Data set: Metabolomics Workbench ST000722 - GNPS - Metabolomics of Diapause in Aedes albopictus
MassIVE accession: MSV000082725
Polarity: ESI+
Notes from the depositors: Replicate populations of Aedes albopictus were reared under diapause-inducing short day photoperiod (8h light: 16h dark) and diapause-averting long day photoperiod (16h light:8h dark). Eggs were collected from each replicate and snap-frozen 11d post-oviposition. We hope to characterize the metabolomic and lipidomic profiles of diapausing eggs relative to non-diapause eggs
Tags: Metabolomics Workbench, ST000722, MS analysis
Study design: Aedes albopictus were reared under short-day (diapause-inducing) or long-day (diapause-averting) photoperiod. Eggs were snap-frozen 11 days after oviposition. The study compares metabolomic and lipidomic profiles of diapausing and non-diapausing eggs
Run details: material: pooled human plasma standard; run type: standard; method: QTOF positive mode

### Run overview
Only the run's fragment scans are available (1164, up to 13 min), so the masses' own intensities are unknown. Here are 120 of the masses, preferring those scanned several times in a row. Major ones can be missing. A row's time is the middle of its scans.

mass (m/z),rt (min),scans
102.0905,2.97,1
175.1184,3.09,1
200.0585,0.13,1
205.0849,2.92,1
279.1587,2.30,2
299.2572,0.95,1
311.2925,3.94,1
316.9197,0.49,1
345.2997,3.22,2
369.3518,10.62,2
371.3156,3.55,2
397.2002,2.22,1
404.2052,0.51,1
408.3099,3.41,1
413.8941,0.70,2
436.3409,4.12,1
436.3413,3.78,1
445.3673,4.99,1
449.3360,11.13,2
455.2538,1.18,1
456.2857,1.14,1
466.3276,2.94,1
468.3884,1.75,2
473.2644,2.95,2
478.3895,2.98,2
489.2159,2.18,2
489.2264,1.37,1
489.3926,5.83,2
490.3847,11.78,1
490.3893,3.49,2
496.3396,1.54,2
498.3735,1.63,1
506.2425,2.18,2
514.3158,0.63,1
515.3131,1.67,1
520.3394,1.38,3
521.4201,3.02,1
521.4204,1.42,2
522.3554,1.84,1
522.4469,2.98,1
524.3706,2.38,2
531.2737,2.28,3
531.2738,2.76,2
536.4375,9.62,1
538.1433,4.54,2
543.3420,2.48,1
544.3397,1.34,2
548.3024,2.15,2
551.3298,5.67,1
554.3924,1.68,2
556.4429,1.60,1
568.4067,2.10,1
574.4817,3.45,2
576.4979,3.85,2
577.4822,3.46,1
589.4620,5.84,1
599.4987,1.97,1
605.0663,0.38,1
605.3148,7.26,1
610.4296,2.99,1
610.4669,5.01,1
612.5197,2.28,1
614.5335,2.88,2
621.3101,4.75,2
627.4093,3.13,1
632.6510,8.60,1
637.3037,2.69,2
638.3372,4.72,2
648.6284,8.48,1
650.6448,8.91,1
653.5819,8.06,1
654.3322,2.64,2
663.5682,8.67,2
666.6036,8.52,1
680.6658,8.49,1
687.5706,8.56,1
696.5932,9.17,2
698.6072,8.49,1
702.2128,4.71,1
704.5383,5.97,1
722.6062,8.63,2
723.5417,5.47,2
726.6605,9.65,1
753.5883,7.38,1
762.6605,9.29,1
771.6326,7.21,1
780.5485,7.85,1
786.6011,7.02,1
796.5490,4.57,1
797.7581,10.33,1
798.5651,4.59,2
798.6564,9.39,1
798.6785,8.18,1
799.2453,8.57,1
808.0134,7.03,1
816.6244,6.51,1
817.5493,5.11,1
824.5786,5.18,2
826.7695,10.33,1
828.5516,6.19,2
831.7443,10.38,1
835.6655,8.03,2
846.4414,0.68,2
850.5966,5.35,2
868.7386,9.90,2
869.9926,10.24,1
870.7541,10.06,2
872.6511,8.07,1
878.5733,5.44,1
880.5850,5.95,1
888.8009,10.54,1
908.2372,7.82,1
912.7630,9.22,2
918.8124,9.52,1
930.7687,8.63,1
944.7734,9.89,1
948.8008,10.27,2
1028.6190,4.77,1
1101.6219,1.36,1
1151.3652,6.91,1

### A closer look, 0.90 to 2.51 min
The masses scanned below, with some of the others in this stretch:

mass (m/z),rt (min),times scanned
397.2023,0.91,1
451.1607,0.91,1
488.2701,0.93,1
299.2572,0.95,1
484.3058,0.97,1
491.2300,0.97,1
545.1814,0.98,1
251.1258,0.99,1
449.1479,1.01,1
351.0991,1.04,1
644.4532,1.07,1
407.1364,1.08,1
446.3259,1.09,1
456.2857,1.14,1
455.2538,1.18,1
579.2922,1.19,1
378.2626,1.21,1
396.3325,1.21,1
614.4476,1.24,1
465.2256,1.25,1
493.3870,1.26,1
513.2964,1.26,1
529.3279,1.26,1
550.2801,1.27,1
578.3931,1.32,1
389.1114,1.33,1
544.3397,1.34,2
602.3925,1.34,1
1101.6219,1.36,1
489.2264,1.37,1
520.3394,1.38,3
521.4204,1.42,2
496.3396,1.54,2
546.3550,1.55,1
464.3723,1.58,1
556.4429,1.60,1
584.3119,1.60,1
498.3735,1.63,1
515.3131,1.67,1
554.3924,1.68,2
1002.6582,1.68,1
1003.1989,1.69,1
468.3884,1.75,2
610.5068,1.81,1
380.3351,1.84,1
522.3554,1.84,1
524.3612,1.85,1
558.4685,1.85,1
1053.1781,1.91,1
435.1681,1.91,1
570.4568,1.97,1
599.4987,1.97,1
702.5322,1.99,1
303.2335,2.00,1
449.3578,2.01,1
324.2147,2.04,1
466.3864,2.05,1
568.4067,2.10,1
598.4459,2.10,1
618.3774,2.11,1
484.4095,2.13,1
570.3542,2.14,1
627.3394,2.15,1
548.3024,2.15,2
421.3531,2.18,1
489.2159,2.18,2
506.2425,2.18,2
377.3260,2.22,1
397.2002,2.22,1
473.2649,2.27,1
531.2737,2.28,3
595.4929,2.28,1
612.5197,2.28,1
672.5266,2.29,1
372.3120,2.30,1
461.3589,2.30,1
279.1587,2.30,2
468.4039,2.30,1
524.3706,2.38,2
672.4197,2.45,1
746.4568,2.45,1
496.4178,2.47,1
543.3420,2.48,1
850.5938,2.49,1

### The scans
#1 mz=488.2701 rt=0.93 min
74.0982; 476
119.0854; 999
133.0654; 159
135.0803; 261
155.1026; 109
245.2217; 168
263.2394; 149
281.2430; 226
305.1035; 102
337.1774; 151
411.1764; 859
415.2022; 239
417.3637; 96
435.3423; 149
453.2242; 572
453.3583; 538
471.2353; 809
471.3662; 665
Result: Best ion formula, uncertain: C30H35FN3O2+.

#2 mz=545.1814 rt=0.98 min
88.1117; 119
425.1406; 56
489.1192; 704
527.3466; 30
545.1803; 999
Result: Precursor loses C4H8 to 489.1192. By mass alone: 88.1117 C5H14N+. No formula scored well. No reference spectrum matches.

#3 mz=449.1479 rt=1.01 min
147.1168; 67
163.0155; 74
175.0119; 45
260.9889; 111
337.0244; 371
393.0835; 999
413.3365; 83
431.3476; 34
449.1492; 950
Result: Precursor loses C4H8 to 393.0835. By mass alone: 147.1168 C11H15+. No formula scored well. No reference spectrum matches.

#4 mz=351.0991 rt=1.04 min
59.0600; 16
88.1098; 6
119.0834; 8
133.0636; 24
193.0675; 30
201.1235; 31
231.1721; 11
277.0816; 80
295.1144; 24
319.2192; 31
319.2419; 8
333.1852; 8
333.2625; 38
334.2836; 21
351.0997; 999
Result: Best ion formula, uncertain: C19H20KO4+. This ion alone may not settle the call.

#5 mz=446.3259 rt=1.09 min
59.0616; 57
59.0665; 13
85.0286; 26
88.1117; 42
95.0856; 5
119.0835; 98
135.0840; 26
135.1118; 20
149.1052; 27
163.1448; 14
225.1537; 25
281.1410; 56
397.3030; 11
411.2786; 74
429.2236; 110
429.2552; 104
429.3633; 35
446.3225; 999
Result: By mass alone: 135.1118 C5H15N2O2+, 88.1117 C5H14N+, 85.0286 C4H5O2+. No formula scored well. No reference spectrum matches.

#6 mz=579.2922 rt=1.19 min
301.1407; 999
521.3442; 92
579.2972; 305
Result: Best ion formula, uncertain: C32H44NaO8+. This ion alone may not settle the call.
Assigned peaks: 301.1407: C16H22NaO4+ | 579.2972: C32H44NaO8+ (precursor)

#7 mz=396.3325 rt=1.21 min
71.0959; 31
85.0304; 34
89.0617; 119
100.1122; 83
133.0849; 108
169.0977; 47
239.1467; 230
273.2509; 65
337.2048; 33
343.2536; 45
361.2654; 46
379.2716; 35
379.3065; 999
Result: Precursor loses NH3 to 379.3065. By mass alone: 100.1122 C6H14N+. No formula scored well. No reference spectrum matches.

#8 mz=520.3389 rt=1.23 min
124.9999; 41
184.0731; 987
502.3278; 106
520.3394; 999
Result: Ion C26H51NO7P+, likely [M+H]+ of C26H50NO7P; structure open. Class: Glycerophospholipids.
Assigned peaks: 124.9999: C2H6O4P+ | 184.0731: C5H15NO4P+ | 502.3278: C26H49NO6P+ (H2O lost) | 520.3394: C26H51NO7P+ (precursor)

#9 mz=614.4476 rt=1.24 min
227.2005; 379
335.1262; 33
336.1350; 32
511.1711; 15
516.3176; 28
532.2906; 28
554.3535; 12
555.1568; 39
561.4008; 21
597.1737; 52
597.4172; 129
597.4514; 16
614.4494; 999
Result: [M+NH4]+ of C30H60O11; a weak lead is CCCCCCCCCCCC(=O)OCCOCCOCCOCCOCCOCCOCCOCCOCCO or something close to it. Class: Fatty Acyls.
Assigned peaks: 227.2005: C14H27O2+ | 561.4008: C30H57O9+ (2 H2O + NH3 lost) | 597.4172: C30H61O11+ (NH3 lost) | 614.4494: C30H64NO11+ (precursor)

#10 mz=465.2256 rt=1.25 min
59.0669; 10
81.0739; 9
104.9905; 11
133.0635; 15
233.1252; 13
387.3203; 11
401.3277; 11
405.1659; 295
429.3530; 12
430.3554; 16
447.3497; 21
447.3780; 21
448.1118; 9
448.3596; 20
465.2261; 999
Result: Best ion formula, uncertain: C26H34NaO6+. This ion alone may not settle the call.
Assigned peaks: 405.1659: C23H26NaO5+ (C3H8O lost) | 465.2261: C26H34NaO6+ (precursor)

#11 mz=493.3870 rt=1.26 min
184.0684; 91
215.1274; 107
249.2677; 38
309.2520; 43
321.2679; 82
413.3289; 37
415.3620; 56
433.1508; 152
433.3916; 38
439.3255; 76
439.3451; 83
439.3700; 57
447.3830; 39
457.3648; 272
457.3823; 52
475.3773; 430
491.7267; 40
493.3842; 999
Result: Best ion formula, uncertain: C30H53O5+. A better scan would help confirm this.
Assigned peaks: 215.1274: C11H19O4+ | 447.3830: C29H51O3+ (CH2O2 lost) | 457.3648: C30H49O3+ (2 H2O lost) | 475.3773: C30H51O4+ (H2O lost) | 493.3842: C30H53O5+ (precursor)

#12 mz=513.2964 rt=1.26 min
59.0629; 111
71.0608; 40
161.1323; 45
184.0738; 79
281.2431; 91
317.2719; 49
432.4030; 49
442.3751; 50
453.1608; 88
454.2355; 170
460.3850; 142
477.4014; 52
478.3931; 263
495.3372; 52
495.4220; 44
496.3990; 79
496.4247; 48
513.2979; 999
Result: By mass alone: 161.1323 C12H17+, 71.0608 C3H7N2+. No formula scored well. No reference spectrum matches.

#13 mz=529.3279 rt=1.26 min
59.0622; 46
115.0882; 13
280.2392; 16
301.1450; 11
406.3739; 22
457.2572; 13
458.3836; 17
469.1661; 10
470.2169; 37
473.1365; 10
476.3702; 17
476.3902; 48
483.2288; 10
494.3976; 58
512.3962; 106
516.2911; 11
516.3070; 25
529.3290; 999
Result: Best ion formula, uncertain: C30H50KO5+. This ion alone may not settle the call.

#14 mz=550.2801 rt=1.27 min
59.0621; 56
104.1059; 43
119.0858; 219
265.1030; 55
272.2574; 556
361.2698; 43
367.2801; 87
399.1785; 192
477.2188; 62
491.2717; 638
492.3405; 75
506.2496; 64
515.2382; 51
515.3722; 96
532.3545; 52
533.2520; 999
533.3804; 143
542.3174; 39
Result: Precursor loses NH3 to 533.2520. By mass alone: 119.0858 C9H11+. Ranked ion formulas (unconfirmed): C27H45NNaO7S+ 0.20. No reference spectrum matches.

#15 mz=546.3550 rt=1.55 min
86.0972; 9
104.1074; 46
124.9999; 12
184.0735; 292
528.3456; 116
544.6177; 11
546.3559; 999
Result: Fragments are those of a lysophosphatidylcholine. Mass fits LPC 20:3, C28H52NO7P, as [M+H]+.
Assigned peaks: 104.1074: C5H14NO+ | 184.0735: C5H15NO4P+ | 528.3456: C28H51NO6P+ (H2O lost) | 546.3559: C28H53NO7P+ (precursor)

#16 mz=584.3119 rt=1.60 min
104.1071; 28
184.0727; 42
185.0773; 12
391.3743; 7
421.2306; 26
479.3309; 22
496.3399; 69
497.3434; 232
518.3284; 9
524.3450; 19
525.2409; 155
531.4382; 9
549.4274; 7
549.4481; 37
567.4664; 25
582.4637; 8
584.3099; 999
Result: Comes out with scan 15, and together they fit one molecule, C28H52NO7P, as [M+H]+ there and [M+K]+ here. The ion is then C28H52KNO7P+.

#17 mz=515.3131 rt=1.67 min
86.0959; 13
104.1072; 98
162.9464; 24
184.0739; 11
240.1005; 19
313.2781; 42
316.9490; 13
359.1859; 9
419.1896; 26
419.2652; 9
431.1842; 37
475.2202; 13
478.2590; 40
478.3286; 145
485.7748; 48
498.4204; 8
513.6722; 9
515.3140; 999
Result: By mass alone: 104.1072 C5H14NO+, 86.0959 C5H12N+. Often a marker: 104.1072 (choline); isomers are possible. No formula scored well. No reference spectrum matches.

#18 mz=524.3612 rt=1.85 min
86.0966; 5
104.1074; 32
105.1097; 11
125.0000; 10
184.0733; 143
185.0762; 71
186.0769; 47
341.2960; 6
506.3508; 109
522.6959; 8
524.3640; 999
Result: Composition C26H53NO7P+; not identified further. What was isolated is the M+2 isotope of that ion.

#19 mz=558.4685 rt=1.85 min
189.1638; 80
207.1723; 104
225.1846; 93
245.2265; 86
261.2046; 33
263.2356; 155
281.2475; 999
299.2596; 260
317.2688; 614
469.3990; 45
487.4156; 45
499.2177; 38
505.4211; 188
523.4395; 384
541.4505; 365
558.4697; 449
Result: Best ion formula, uncertain: C32H64NO6+.
Assigned peaks: 189.1638: C14H21+ | 225.1846: C14H25O2+ | 245.2265: C18H29+ | 263.2356: C18H31O+ | 281.2475: C18H33O2+ | 299.2596: C21H33N+• | 317.2688: C18H37O4+ | 487.4156: C32H55O3+ | 505.4211: C32H57O4+ (2 H2O + NH3 lost) | 558.4697: C32H64NO6+ (precursor)

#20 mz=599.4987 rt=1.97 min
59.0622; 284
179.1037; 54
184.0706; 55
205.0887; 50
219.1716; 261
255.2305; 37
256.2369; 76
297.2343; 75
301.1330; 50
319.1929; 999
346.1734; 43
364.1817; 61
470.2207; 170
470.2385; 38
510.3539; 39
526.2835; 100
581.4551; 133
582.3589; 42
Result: Best ion formula, uncertain: C34H67N2O6+. This ion alone may not settle the call.

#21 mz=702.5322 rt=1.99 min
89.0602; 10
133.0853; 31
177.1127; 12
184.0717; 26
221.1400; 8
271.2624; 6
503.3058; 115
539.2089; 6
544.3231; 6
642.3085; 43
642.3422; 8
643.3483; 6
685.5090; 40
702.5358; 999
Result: Best ion formula, uncertain: C35H76NO12+.
Structure candidates for C35H72O12 [M+NH4]+, most likely first: CCCCCCCCCCCCCOCCOCCOCCOCCOCCOCCOCCOCCOCCOCCOCCO: 0.13 | CCCCCCCCCCCC(C)OCCOCCOCCOCCOCCOCCOCCOCCOCCOCCOCCO (in silico): 0.08 | none of these: 0.79
Assigned peaks: 89.0602: C4H9O2+ | 133.0853: C6H13O3+ | 177.1127: C8H17O4+ | 271.2624: C17H35O2+ | 503.3058: C22H47O12+ | 685.5090: C35H73O12+ (NH3 lost) | 702.5358: C35H76NO12+ (precursor)

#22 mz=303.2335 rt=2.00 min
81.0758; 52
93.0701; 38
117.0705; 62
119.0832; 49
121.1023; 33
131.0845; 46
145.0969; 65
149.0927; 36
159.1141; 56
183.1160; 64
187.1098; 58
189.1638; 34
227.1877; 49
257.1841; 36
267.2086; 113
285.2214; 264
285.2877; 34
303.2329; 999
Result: Composition C20H31O2+; not identified further.

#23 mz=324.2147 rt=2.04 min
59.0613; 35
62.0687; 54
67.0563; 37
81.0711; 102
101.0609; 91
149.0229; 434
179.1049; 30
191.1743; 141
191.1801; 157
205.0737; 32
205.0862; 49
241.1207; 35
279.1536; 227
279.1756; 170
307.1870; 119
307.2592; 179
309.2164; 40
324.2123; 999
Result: Precursor loses NH3 to 307.1870. By mass alone: 59.0613 C2H7N2+. No formula scored well. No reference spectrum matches.

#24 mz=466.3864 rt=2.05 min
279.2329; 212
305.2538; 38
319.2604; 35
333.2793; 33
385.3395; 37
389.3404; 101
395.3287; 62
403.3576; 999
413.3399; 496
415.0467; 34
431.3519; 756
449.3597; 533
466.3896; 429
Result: A weak lead: FA 28:4;O2, C28H48O4, [M+NH4]+.
Assigned peaks: 279.2329: C18H31O2+ | 389.3404: C26H45O2+ (C2H7NO2 lost) | 395.3287: C28H43O+ | 403.3576: C27H47O2+ (CH5NO2 lost) | 413.3399: C28H45O2+ (2 H2O + NH3 lost) | 431.3519: C28H47O3+ (H2O + NH3 lost) | 449.3597: C28H49O4+ (NH3 lost) | 466.3896: C28H52NO4+ (precursor)

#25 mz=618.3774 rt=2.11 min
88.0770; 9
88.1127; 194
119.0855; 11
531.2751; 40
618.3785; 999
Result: By mass alone: 119.0855 C9H11+, 88.1127 C5H14N+. No formula scored well. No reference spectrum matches.

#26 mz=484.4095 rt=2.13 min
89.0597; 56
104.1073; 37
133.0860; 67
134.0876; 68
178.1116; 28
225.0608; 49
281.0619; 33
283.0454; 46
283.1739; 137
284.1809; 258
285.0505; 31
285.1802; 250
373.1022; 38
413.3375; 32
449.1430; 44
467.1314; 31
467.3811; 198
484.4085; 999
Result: Precursor loses NH3 to 467.3811. By mass alone: 133.0860 C6H13O3+, 104.1073 C5H14NO+, 89.0597 C4H9O2+. Often a marker: 133.0860 (polyethylene glycol unit), 89.0597 (polyethylene glycol unit); isomers are possible. No formula scored well. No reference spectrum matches.

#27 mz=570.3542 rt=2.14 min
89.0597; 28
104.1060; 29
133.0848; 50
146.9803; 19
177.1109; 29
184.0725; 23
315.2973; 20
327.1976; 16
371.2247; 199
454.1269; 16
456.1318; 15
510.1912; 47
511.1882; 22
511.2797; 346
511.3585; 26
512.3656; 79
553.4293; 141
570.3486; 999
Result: Ion C28H54NNaO7P+, likely [M+Na]+ of C28H54NO7P; structure open.

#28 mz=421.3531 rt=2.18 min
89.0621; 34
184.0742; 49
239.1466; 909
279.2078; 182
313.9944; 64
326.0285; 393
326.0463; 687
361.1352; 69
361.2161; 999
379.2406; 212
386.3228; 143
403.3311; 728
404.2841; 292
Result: Best ion formula, uncertain: C23H49O6+. A better scan would help confirm this.

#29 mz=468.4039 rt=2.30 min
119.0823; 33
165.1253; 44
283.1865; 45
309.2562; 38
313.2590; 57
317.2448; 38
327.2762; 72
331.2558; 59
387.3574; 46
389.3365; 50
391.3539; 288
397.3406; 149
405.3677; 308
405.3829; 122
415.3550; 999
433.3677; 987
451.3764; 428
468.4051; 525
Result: Precursor loses NH3 to 451.3764, H2O + NH3 to 433.3677. Ranked ion formulas (unconfirmed): C28H54NO4+ 0.89. If C28H54NO4+: fragments: 451.3764 C28H51O4+, 433.3677 C28H49O3+, 415.3550 C28H47O2+, 391.3539 C26H47O2+. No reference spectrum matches.

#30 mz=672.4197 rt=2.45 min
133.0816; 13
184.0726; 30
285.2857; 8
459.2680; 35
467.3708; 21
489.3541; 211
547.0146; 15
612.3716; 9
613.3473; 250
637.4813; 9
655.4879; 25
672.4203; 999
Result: Best ion formula, uncertain: C33H64NNaO9P+.
Assigned peaks: 459.2680: C20H44O9P+ | 613.3473: C30H55NaO9P+ (C3H9N lost) | 672.4203: C33H64NNaO9P+ (precursor)

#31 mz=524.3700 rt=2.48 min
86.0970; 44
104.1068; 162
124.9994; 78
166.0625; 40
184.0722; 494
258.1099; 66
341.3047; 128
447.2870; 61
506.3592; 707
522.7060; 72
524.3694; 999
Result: lysophosphatidylcholine; LPC 18:0; C26H54NO7P; [M+H]+. The spectrum gives chain length, not branching or attachment site.
Assigned peaks: 86.0970: C5H12N+ | 104.1068: C5H14NO+ | 124.9994: C2H6O4P+ | 166.0625: C5H13NO3P+ | 184.0722: C5H15NO4P+ | 258.1099: C8H21NO6P+ | 341.3047: C21H41O3+ | 447.2870: C23H44O6P+ | 506.3592: C26H53NO6P+ (H2O lost) | 524.3694: C26H55NO7P+ (precursor)

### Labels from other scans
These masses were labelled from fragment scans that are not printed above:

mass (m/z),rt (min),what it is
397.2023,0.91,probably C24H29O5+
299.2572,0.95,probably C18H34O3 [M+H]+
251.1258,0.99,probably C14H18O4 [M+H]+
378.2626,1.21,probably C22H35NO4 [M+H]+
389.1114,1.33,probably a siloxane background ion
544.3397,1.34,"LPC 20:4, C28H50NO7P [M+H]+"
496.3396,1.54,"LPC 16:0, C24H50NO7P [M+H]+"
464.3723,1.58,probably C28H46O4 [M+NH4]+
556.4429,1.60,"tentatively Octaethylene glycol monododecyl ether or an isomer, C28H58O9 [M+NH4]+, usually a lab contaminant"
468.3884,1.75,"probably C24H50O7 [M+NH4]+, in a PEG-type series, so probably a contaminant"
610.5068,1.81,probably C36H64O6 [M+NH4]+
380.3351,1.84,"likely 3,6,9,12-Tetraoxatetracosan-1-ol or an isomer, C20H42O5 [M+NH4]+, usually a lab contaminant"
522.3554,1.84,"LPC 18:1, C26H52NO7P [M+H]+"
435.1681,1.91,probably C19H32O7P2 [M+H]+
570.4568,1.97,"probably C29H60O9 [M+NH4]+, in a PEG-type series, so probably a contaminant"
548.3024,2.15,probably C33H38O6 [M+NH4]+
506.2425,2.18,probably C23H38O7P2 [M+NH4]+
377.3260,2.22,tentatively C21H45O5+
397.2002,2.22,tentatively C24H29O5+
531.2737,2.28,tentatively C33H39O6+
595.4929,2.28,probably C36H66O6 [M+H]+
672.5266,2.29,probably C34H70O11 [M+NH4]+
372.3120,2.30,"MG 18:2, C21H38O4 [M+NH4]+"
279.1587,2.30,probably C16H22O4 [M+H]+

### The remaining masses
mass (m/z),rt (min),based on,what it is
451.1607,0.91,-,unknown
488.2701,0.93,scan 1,tentatively C30H35FN3O2+
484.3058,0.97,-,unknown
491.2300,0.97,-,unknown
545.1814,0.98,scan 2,unknown
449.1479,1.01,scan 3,unknown
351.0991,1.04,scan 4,tentatively C19H20KO4+
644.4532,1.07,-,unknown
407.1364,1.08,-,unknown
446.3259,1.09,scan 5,unknown
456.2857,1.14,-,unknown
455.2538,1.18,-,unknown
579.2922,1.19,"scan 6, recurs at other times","tentatively C32H44NaO8+ (perhaps background, or a peak's tail)"
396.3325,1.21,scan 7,unknown
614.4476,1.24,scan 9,"tentatively CCCCCCCCCCCC(=O)OCCOCCOCCOCCOCCOCCOCCOCCOCCO or an isomer, C30H60O11 [M+NH4]+, usually a lab contaminant"
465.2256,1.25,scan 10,tentatively C26H34NaO6+
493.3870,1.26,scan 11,tentatively C30H53O5+
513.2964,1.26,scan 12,unknown
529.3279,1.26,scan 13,tentatively C30H50KO5+
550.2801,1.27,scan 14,unknown
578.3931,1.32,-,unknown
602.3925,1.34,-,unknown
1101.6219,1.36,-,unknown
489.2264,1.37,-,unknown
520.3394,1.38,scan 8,probably C26H50NO7P [M+H]+
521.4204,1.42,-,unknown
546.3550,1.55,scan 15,"LPC 20:3, C28H52NO7P [M+H]+"
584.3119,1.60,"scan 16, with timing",probably [M+K]+ of the molecule that gives 546.3550 (LPC 20:3)
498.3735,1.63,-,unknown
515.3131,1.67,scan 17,unknown
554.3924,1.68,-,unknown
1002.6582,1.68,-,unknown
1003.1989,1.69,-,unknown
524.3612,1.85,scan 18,perhaps an isotope peak of C26H53NO7P+
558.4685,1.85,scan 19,tentatively C32H64NO6+
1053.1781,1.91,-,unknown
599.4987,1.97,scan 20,tentatively C34H67N2O6+
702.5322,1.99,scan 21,tentatively C35H76NO12+
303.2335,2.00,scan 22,probably C20H31O2+
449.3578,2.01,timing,probably [M+H]+ of the molecule that gives 466.3864 (tentatively FA 28:4;O2)
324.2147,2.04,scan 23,unknown
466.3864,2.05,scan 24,"tentatively FA 28:4;O2, C28H48O4 [M+NH4]+"
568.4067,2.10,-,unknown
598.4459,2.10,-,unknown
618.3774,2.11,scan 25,unknown
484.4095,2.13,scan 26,unknown
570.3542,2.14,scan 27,probably C28H54NO7P [M+Na]+
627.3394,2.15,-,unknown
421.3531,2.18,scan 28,tentatively C23H49O6+
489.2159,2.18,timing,probably [M+H]+ of the molecule that gives 506.2425 (C23H38O7P2)
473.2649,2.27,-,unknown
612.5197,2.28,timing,probably [M+NH4]+ of the molecule that gives 595.4929 (C36H66O6)
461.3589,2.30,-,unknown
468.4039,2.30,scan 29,unknown
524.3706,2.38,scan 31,"LPC 18:0, C26H54NO7P [M+H]+"
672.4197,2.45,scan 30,tentatively C33H64NNaO9P+
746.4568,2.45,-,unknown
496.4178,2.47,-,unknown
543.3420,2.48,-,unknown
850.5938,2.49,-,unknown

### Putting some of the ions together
- At 1.55 min, 2 masses probably come from one molecule, LPC 20:3 (C28H52NO7P): 546.3550 [M+H]+ and 584.3119 [M+K]+.
- At 2.05 min, 2 masses probably come from one molecule, tentatively FA 28:4;O2 (C28H48O4): 466.3864 [M+NH4]+ and 449.3578 [M+H]+.
- At 2.18 min, 2 masses probably come from one molecule, C23H38O7P2: 506.2425 [M+NH4]+ and 489.2159 [M+H]+.
- At 2.28 min, 2 masses probably come from one molecule, C36H66O6: 595.4929 [M+H]+ and 612.5197 [M+NH4]+.